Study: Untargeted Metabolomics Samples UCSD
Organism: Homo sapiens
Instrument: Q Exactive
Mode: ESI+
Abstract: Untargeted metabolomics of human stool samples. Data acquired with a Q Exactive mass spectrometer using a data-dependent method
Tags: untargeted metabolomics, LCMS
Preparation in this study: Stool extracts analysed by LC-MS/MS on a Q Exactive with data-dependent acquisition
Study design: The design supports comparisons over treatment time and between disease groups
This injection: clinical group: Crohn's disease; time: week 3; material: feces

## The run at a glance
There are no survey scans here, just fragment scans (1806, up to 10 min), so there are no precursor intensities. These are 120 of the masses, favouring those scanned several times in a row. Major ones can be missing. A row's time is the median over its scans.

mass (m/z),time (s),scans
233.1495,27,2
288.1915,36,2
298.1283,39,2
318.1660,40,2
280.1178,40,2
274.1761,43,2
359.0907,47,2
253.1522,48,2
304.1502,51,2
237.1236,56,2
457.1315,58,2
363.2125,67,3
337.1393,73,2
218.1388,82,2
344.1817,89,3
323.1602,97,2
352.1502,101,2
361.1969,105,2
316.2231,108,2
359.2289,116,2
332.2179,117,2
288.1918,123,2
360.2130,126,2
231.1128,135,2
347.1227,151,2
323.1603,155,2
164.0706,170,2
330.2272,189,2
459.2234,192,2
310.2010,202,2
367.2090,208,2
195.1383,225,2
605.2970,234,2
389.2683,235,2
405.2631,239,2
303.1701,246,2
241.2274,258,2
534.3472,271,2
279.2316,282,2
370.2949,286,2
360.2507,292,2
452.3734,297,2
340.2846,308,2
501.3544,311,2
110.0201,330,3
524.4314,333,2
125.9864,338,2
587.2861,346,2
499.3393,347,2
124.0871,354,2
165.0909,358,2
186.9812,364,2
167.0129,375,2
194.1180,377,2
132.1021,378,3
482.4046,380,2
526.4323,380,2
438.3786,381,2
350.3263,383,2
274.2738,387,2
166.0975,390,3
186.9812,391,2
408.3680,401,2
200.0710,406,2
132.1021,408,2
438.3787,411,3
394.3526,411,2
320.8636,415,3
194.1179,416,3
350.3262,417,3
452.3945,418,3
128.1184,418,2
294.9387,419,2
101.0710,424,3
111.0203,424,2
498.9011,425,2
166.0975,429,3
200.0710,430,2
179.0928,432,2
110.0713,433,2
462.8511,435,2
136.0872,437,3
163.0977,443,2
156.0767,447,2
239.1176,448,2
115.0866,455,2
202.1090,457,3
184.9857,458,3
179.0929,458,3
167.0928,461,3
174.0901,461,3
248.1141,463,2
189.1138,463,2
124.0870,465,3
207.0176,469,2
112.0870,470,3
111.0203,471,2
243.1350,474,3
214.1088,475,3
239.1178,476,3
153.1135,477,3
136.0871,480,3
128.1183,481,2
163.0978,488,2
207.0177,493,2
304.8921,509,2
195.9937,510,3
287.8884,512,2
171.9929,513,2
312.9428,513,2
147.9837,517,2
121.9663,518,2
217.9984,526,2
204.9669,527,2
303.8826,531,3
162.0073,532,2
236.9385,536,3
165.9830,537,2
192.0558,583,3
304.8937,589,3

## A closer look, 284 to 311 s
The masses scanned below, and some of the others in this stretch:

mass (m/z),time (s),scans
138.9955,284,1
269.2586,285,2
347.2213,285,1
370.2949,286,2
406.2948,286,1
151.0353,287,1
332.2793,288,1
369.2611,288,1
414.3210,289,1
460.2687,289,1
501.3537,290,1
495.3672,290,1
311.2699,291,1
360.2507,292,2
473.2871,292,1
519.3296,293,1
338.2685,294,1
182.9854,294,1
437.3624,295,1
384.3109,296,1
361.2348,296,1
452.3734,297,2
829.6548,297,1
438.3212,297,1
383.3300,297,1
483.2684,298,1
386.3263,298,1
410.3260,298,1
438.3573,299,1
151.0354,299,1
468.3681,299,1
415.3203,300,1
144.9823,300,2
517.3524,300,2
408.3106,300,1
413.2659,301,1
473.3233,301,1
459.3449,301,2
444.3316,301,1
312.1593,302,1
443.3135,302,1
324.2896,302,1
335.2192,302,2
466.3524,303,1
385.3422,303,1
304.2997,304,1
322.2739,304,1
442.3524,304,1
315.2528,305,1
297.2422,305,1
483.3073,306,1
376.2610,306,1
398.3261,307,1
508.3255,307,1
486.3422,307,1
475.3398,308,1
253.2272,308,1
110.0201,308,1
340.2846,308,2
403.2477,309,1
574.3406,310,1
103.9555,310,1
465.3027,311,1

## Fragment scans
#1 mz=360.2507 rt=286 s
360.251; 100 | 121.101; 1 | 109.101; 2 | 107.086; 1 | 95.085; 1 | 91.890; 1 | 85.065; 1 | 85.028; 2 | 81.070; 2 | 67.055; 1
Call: Tentatively the lipid NAE 18:3;O (C20H35NO3, [M+Na]+). This ion alone may not settle the call.
Peak assignments: 67.055 C5H7+; 81.070 C6H9+; 85.028 C4H5O2+; 85.065 C5H9O+; 95.085 C7H11+; 107.086 C8H11+; 109.101 C8H13+; 121.101 C9H13+; 360.251 C20H35NNaO3+ precursor

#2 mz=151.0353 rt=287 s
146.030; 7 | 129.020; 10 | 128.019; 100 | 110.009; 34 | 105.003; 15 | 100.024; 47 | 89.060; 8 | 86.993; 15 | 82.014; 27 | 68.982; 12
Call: Probably not a sample metabolite as such: magnesium adduct ion, MgC5H7N2O2+.

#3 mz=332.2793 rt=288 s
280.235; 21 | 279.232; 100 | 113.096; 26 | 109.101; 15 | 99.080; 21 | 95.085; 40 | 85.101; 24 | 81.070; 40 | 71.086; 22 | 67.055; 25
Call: C18H38NO4+; most likely C18H34O4 as [M+NH4]+. No structure assigned.
Peak assignments: 67.055 C5H7+; 71.086 C5H11+; 81.070 C6H9+; 85.101 C6H13+; 95.085 C7H11+; 99.080 C6H11O+; 109.101 C8H13+; 113.096 C7H13O+; 279.232 C18H31O2+

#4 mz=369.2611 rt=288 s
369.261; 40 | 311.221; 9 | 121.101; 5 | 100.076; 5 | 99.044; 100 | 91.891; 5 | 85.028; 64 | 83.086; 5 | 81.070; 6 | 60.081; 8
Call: Fragments with one fitting formula: 121.101 C9H13+, 99.044 C5H7O2+, 85.028 C4H5O2+, 83.086 C6H11+, 81.070 C6H9+, 60.081 C3H10N+.

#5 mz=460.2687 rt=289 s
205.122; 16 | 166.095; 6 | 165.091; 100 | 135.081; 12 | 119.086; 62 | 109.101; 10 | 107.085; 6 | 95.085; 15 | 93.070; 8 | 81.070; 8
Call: Ion formula probably C26H38NO6+. The call may need more than this one scan.
Peak assignments: 81.070 C6H9+; 93.070 C7H9+; 95.085 C7H11+; 107.085 C8H11+; 109.101 C8H13+; 119.086 C9H11+; 135.081 C9H11O+; 165.091 C10H13O2+; 205.122 C13H17O2+

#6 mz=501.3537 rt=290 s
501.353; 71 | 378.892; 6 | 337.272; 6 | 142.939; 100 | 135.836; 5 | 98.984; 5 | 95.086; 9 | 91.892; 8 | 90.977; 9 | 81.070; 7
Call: Fragments with one fitting formula: 95.086 C7H11+, 81.070 C6H9+.

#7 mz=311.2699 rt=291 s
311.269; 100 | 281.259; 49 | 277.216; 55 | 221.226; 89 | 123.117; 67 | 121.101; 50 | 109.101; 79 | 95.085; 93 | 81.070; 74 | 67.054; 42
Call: Losses from the precursor: CH2O to 281.259. Fragments with one fitting formula: 123.117 C9H15+, 121.101 C9H13+, 109.101 C8H13+, 95.085 C7H11+, 81.070 C6H9+, 67.054 C5H7+. Tentative formulas, best first: C18H35N2O2+ 0.29.

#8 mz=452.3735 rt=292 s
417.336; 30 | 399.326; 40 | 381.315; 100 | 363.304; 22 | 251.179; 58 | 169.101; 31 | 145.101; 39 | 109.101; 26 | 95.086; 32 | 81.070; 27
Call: C27H50NO4+; most likely C27H46O4 as [M+NH4]+. No structure assigned. Likely class: Steroids and steroid derivatives.
Peak assignments: 81.070 C6H9+; 95.086 C7H11+; 109.101 C8H13+; 145.101 C11H13+; 169.101 C13H13+; 363.304 C27H39+; 381.315 C27H41O+; 399.326 C27H43O2+; 417.336 C27H45O3+
Candidates for C27H46O4 [M+NH4]+, with the chance of each: 0.08 CC(CO)CCCC(C)C1CCC2C3C(O)C=C4CC(O)CCC4(C)C3CC(O)C12C; 0.05 5-Cholestene-3beta,7alpha,12alpha,25-tetrol, CC(CCCC(C)(C)O)C1CCC2C3C(O)C=C4CC(O)CCC4(C)C3CC(O)C12C; 0.87 something else

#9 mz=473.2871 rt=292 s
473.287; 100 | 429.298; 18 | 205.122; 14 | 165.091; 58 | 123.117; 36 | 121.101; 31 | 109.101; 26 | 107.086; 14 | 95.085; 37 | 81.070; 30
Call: Ion formula probably C26H42NaO6+. A better scan would help confirm this.
Peak assignments: 81.070 C6H9+; 95.085 C7H11+; 107.086 C8H11+; 109.101 C8H13+; 121.101 C9H13+; 123.117 C9H15+; 165.091 C10H13O2+; 205.122 C13H17O2+; 429.298 C25H42NaO4+; 473.287 C26H42NaO6+ precursor

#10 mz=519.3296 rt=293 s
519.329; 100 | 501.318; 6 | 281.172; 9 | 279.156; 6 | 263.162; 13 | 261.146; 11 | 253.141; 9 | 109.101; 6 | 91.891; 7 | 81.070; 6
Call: Ion formula probably C28H48NaO7+. This ion alone may not settle the call.
Peak assignments: 81.070 C6H9+; 109.101 C8H13+; 253.141 C12H22NaO4+; 261.146 C14H22NaO3+; 263.162 C14H24NaO3+; 279.156 C14H24NaO4+; 281.172 C14H26NaO4+; 501.318 C28H46NaO6+; 519.329 C28H48NaO7+ precursor

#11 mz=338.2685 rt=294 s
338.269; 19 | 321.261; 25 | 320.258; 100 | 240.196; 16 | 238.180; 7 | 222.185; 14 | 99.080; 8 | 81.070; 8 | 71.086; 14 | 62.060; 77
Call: Comes out with scan 1, and the two masses fit one molecule, C20H35NO3, as [M+Na]+ there and [M+H]+ here. Probably NAE 18:3;O, C20H35NO3, as [M+H]+.
Peak assignments: 62.060 C2H8NO+; 71.086 C5H11+; 81.070 C6H9+; 99.080 C6H11O+; 222.185 C14H24NO+; 238.180 C14H24NO2+; 240.196 C14H26NO2+; 320.258 C20H34NO2+; 338.269 C20H36NO3+ precursor

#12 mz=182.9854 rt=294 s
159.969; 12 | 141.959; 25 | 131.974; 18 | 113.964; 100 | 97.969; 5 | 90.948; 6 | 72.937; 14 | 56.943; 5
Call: Likely inorganic or metal-containing ion.

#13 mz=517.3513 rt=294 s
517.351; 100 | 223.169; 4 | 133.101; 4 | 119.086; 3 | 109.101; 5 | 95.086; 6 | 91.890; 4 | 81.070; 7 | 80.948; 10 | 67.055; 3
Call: Ion formula probably C29H50NaO6+. This ion alone may not settle the call.
Peak assignments: 67.055 C5H7+; 81.070 C6H9+; 95.086 C7H11+; 109.101 C8H13+; 119.086 C9H11+; 133.101 C10H13+; 223.169 C14H23O2+; 517.351 C29H50NaO6+ precursor

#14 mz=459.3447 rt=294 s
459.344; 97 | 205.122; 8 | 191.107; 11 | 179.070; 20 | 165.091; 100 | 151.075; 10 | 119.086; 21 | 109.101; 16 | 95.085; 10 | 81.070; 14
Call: Fragments with one fitting formula: 165.091 C10H13O2+, 119.086 C9H11+, 109.101 C8H13+, 95.085 C7H11+, 81.070 C6H9+. Tentative formulas, best first: C27H48NaO4+ 0.10.

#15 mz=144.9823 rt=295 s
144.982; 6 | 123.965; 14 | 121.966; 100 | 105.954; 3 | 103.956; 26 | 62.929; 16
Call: Likely inorganic or metal-containing ion.

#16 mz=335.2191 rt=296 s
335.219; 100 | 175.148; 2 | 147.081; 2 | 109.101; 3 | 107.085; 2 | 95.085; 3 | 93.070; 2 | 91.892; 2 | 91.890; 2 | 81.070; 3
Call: Ion formula probably C18H32NaO4+. A better scan would help confirm this.
Peak assignments: 81.070 C6H9+; 93.070 C7H9+; 95.085 C7H11+; 107.085 C8H11+; 109.101 C8H13+; 147.081 C10H11O+; 175.148 C13H19+; 335.219 C18H32NaO4+ precursor

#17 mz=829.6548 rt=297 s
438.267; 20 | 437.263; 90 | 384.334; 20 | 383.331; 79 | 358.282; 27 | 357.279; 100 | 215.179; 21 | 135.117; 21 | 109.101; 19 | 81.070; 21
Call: Fragments with one fitting formula: 135.117 C10H15+, 109.101 C8H13+, 81.070 C6H9+.

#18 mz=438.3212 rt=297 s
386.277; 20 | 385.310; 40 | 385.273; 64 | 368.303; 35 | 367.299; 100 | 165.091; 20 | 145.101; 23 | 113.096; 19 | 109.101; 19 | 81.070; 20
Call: Ion formula C25H44NO5+; adduct and structure open. A better scan would help confirm this.
Peak assignments: 81.070 C6H9+; 109.101 C8H13+; 113.096 C7H13O+; 145.101 C11H13+; 165.091 C10H13O2+; 385.273 C25H37O3+

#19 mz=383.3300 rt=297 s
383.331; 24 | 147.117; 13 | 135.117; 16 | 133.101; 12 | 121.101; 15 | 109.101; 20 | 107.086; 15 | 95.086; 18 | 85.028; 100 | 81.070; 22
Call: Ion formula C27H43O+; adduct and structure open. Likely class: Steroids and steroid derivatives.
Peak assignments: 81.070 C6H9+; 95.086 C7H11+; 107.086 C8H11+; 109.101 C8H13+; 121.101 C9H13+; 133.101 C10H13+; 135.117 C10H15+; 147.117 C11H15+; 383.331 C27H43O+ precursor

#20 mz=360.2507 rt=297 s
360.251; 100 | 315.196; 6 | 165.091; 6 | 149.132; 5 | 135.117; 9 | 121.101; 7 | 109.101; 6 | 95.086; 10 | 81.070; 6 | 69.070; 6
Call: Appears at about the same time as scan 11, and the two masses fit one molecule, C20H35NO3, as [M+H]+ there and [M+Na]+ here. Tentatively the lipid NAE 18:3;O (C20H35NO3, [M+Na]+). This ion alone may not settle the call.
Peak assignments: 69.070 C5H9+; 81.070 C6H9+; 95.086 C7H11+; 109.101 C8H13+; 121.101 C9H13+; 135.117 C10H15+; 149.132 C11H17+; 165.091 C10H13O2+; 360.251 C20H35NNaO3+ precursor

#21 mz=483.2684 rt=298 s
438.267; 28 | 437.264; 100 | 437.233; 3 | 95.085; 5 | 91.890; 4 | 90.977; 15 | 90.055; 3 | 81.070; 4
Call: Losses from the precursor: CH2O2 to 437.264. Tentative formulas, best first: C24H39N2O8+ 0.28; C28H39N2O3S+ 0.12.

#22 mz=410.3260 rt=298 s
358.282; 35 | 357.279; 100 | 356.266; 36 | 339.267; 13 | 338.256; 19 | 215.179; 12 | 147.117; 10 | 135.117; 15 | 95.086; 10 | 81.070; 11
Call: [M+NH4]+ of C24H40O4; probably Deoxycholic acid, CC(CCC(=O)O)C1CCC2C3CCC4CC(O)CCC4(C)C3CC(O)C12C or a near isomer.
Peak assignments: 81.070 C6H9+; 95.086 C7H11+; 135.117 C10H15+; 147.117 C11H15+; 215.179 C16H23+; 357.279 C24H37O2+
Candidates for C24H40O4 [M+NH4]+, with the chance of each: 0.40 Deoxycholic acid, CC(CCC(=O)O)C1CCC2C3CCC4CC(O)CCC4(C)C3CC(O)C12C; 0.08 Hyodeoxycholic acid, CC(CCC(=O)O)C1CCC2C3CC(O)C4CC(O)CCC4(C)C3CCC12C; 0.08 ChenoDeoxyCholic acid, CC(CCC(=O)O)C1CCC2C3C(O)CC4CC(O)CCC4(C)C3CCC12C; 0.04 CC(CCC(=O)O)C1CCC2C3CCC4CC(O)CCC4(C)C3C(O)CC12C; 0.04 11beta,12beta-Dihydroxy-5beta-cholan-24-oic Acid, CC(CCC(=O)O)C1CCC2C3CCC4CCCCC4(C)C3C(O)C(O)C12C; 0.36 something else

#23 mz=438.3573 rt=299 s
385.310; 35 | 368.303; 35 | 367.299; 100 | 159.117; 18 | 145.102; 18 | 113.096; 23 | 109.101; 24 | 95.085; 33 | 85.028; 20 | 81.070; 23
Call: C26H48NO4+; most likely C26H44O4 as [M+NH4]+. No structure assigned.
Peak assignments: 81.070 C6H9+; 85.028 C4H5O2+; 95.085 C7H11+; 109.101 C8H13+; 113.096 C7H13O+; 145.102 C11H13+; 159.117 C12H15+; 367.299 C26H39O+; 385.310 C26H41O2+
Candidates for C26H44O4 [M+NH4]+, with the chance of each: 0.05 CCC(=O)CCC(C)C1CCC2C3C(O)CC4CC(O)CCC4(C)C3CC(O)C12C; 0.03 CC(=O)CCCC(C)C1CCC2C3C(O)CC4CC(O)CCC4(C)C3CC(O)C12C (in silico); 0.03 CC(C=O)CC(C)C1CCC2C3C(O)C(C)C4CC(O)CCC4(C)C3CC(O)C12C; 0.89 something else

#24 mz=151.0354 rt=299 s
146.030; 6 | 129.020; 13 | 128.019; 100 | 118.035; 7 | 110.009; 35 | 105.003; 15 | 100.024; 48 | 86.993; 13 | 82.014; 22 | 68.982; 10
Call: Probably not a sample metabolite as such: magnesium adduct ion, MgC5H7N2O2+.

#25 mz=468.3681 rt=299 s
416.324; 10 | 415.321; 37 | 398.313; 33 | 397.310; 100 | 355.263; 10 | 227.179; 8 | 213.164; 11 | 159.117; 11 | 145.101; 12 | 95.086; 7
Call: [M+NH4]+ of C27H46O5; best candidate, uncertain: trihydroxycholestanoic acid, CC(CCCC(C)C1CCC2C3C(O)CC4CC(O)CCC4(C)C3CC(O)C12C)C(=O)O.
Peak assignments: 95.086 C7H11+; 145.101 C11H13+; 159.117 C12H15+; 213.164 C16H21+; 227.179 C17H23+; 355.263 C24H35O2+; 397.310 C27H41O2+; 415.321 C27H43O3+
Candidates for C27H46O5 [M+NH4]+, with the chance of each: 0.67 trihydroxycholestanoic acid, CC(CCCC(C)C1CCC2C3C(O)CC4CC(O)CCC4(C)C3CC(O)C12C)C(=O)O; 0.03 CC(CCCC(C)C1CC(O)C2C3C(O)CC4CC(O)CCC4(C)C3CCC12C)C(=O)O; 0.30 something else

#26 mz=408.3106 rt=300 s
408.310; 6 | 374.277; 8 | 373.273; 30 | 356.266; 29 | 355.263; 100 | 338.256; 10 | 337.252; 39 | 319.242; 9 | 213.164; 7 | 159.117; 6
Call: [M+NH4]+ of C24H38O4; a weak lead is 7alpha-hydroxy-3-oxo-5beta-cholan-24-oate, CC(CCC(=O)O)C1CCC2C3C(O)CC4CC(=O)CCC4(C)C3CCC12C or something close to it. Likely class: Steroids and steroid derivatives.
Peak assignments: 159.117 C12H15+; 213.164 C16H21+; 319.242 C24H31+; 337.252 C24H33O+; 355.263 C24H35O2+; 373.273 C24H37O3+; 408.310 C24H42NO4+ precursor

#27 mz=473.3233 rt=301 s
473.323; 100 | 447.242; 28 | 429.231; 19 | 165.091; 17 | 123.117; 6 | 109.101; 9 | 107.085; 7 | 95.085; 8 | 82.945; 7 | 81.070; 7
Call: Comes out with scan 25, and together they fit one molecule, C27H46O5, as [M+NH4]+ there and [M+Na]+ here. So this ion is probably C27H46NaO5+.
Peak assignments: 81.070 C6H9+; 95.085 C7H11+; 107.085 C8H11+; 109.101 C8H13+; 123.117 C9H15+; 165.091 C10H13O2+; 473.323 C27H46NaO5+ precursor

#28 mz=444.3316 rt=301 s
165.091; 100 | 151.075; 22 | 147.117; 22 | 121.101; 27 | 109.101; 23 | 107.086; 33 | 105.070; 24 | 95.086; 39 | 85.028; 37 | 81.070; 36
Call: Ion formula probably C24H46NO6+. This ion alone may not settle the call.
Peak assignments: 81.070 C6H9+; 85.028 C4H5O2+; 95.086 C7H11+; 105.070 C8H9+; 107.086 C8H11+; 109.101 C8H13+; 121.101 C9H13+; 147.117 C11H15+; 151.075 C9H11O2+; 165.091 C10H13O2+

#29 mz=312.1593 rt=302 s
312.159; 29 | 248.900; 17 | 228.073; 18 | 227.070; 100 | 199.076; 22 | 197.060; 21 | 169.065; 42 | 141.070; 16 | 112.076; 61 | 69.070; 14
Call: [M+H]+ of C19H21NO3; best candidate, uncertain: Piperettine, O=C(C=CC=CC=Cc1ccc2c(c1)OCO2)N1CCCCC1.
Peak assignments: 69.070 C5H9+; 112.076 C6H10NO+; 141.070 C11H9+; 169.065 C12H9O+; 197.060 C13H9O2+; 199.076 C13H11O2+; 227.070 C14H11O3+; 312.159 C19H22NO3+ precursor
Candidates for C19H21NO3 [M+H]+, with the chance of each: 0.70 Piperettine, O=C(C=CC=CC=Cc1ccc2c(c1)OCO2)N1CCCCC1; 0.30 something else

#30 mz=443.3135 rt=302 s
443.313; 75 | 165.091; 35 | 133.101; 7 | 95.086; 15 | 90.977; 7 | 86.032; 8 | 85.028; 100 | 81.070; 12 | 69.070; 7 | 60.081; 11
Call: Comes out with scan 23, and the two masses fit one molecule, C26H44O4, as [M+NH4]+ there and [M+Na]+ here. So this ion is probably C26H44NaO4+.
Peak assignments: 69.070 C5H9+; 81.070 C6H9+; 85.028 C4H5O2+; 95.086 C7H11+; 133.101 C10H13+; 165.091 C10H13O2+; 443.313 C26H44NaO4+ precursor

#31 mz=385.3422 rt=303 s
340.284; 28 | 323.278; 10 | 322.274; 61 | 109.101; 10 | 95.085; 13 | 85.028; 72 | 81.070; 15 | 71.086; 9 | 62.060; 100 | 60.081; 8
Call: Ion formula probably C22H45N2O3+. A better scan would help confirm this.
Peak assignments: 60.081 C3H10N+; 62.060 C2H8NO+; 71.086 C5H11+; 81.070 C6H9+; 85.028 C4H5O2+; 95.085 C7H11+; 109.101 C8H13+; 322.274 C20H36NO2+; 340.284 C20H38NO3+

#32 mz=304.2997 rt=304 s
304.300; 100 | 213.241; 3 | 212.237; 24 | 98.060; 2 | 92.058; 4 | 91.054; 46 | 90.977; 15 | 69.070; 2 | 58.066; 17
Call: Benzododecinium, CCCCCCCCCCCC[N+](C)(C)Cc1ccccc1 or a close isomer (C21H38N, [M]+).
Peak assignments: 58.066 C3H8N+; 69.070 C5H9+; 91.054 C7H7+; 212.237 C14H30N+; 304.300 C21H38N+ precursor

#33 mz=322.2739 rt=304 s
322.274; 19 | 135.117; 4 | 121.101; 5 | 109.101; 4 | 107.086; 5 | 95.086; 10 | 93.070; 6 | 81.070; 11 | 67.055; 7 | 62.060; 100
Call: Ion formula C20H36NO2+; adduct and structure open.
Peak assignments: 62.060 C2H8NO+; 67.055 C5H7+; 81.070 C6H9+; 93.070 C7H9+; 95.086 C7H11+; 107.086 C8H11+; 121.101 C9H13+; 322.274 C20H36NO2+ precursor

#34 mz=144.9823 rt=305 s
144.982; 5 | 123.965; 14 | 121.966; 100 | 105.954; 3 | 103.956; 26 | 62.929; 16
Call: Likely inorganic or metal-containing ion.

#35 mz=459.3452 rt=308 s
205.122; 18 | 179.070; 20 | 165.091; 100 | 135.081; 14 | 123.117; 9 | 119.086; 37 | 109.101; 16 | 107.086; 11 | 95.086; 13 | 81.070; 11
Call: C29H47O4+; most likely C29H46O4 as [M+H]+. No structure assigned. A better scan would help confirm this.
Peak assignments: 81.070 C6H9+; 95.086 C7H11+; 107.086 C8H11+; 109.101 C8H13+; 119.086 C9H11+; 123.117 C9H15+; 135.081 C9H11O+; 165.091 C10H13O2+; 179.070 C10H11O3+; 205.122 C13H17O2+

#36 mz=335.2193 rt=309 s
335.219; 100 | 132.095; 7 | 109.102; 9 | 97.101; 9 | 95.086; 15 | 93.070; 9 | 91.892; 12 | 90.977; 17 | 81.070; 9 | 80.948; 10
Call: C18H32NaO4+; most likely C18H32O4 as [M+Na]+. No structure assigned. This ion alone may not settle the call.
Peak assignments: 81.070 C6H9+; 93.070 C7H9+; 95.086 C7H11+; 97.101 C7H13+; 109.102 C8H13+; 335.219 C18H32NaO4+ precursor

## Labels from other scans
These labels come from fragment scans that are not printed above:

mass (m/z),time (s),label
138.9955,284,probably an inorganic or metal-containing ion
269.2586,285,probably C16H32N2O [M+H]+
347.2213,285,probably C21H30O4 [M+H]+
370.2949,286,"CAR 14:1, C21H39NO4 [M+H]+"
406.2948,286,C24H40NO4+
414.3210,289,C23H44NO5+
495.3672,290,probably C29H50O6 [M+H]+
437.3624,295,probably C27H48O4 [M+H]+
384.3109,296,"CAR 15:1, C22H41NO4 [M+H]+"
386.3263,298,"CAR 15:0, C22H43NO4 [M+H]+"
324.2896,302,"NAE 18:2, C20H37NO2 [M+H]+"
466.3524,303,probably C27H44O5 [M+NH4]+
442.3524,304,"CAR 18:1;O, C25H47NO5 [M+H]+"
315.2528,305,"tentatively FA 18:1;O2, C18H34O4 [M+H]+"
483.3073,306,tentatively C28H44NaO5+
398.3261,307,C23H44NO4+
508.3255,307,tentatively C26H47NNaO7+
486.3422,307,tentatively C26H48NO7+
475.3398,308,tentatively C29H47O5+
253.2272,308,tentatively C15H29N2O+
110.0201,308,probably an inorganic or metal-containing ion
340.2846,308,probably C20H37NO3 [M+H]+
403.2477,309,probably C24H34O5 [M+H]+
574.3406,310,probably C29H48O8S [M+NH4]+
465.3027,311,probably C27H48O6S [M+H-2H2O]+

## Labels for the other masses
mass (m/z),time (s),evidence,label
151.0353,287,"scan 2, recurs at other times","probably a magnesium adduct ion (perhaps background, or a peak's tail)"
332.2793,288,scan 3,probably C18H34O4 [M+NH4]+
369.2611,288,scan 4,unassigned
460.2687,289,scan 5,tentatively C26H38NO6+
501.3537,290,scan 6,unassigned
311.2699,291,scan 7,unassigned
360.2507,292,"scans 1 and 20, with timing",probably [M+Na]+ of the molecule that gives 338.2685 (likely NAE 18:3;O)
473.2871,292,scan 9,tentatively C26H42NaO6+
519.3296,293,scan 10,tentatively C28H48NaO7+
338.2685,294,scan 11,"likely NAE 18:3;O, C20H35NO3 [M+H]+"
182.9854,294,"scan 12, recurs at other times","probably an inorganic or metal-containing ion (perhaps background, or a peak's tail)"
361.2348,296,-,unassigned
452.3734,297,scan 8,probably C27H46O4 [M+NH4]+
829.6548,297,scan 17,unassigned
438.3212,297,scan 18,probably C25H44NO5+
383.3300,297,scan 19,C27H43O+
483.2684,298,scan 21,unassigned
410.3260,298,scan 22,"likely Deoxycholic acid or an isomer, C24H40O4 [M+NH4]+"
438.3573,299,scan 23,probably C26H44O4 [M+NH4]+
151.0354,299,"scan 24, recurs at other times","probably a magnesium adduct ion (perhaps background, or a peak's tail)"
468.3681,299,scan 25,"tentatively trihydroxycholestanoic acid, C27H46O5 [M+NH4]+"
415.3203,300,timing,probably [M+H-2H2O]+ of the molecule that gives 468.3681 (tentatively trihydroxycholestanoic acid)
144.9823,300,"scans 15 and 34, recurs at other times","probably an inorganic or metal-containing ion (perhaps background, or a peak's tail)"
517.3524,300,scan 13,tentatively C29H50NaO6+
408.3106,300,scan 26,"tentatively 7alpha-hydroxy-3-oxo-5beta-cholan-24-oate or an isomer, C24H38O4 [M+NH4]+"
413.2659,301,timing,probably [M+Na]+ of the molecule that gives 408.3106 (tentatively 7alpha-hydroxy-3-oxo-5beta-cholan-24-oate or an isomer)
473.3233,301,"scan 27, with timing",probably [M+Na]+ of the molecule that gives 468.3681 (tentatively trihydroxycholestanoic acid)
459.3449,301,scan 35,probably C29H46O4 [M+H]+
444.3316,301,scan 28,tentatively C24H46NO6+
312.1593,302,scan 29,"tentatively Piperettine, C19H21NO3 [M+H]+"
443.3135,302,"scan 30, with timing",probably [M+Na]+ of the molecule that gives 438.3573 (C26H44O4)
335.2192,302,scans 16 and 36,probably C18H32O4 [M+Na]+
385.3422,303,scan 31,tentatively C22H45N2O3+
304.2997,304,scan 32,"Benzododecinium or an isomer, C21H38N [M]+, usually a lab contaminant"
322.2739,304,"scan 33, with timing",probably [M+H-H2O]+ of the molecule that gives 340.2846 (C20H37NO3)
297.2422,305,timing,probably [M+H-H2O]+ of the molecule that gives 315.2528 (tentatively FA 18:1;O2)
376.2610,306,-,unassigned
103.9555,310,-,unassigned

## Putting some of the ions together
- At 294 s, 2 masses probably come from one molecule, likely NAE 18:3;O (C20H35NO3): 338.2685 [M+H]+ and 360.2507 [M+Na]+.
- At 299 s, 2 masses probably come from one molecule, C26H44O4: 438.3573 [M+NH4]+ and 443.3135 [M+Na]+.
- At 299 s, 3 masses probably come from one molecule, tentatively trihydroxycholestanoic acid (C27H46O5): 468.3681 [M+NH4]+, 473.3233 [M+Na]+ and 415.3203 [M+H-2H2O]+.
- At 300 s, 2 masses probably come from one molecule, tentatively 7alpha-hydroxy-3-oxo-5beta-cholan-24-oate or an isomer (C24H38O4): 408.3106 [M+NH4]+ and 413.2659 [M+Na]+.
- At 305 s, 2 masses probably come from one molecule, tentatively FA 18:1;O2 (C18H34O4): 315.2528 [M+H]+ and 297.2422 [M+H-H2O]+.
- At 308 s, 2 masses probably come from one molecule, C20H37NO3: 340.2846 [M+H]+ and 322.2739 [M+H-H2O]+.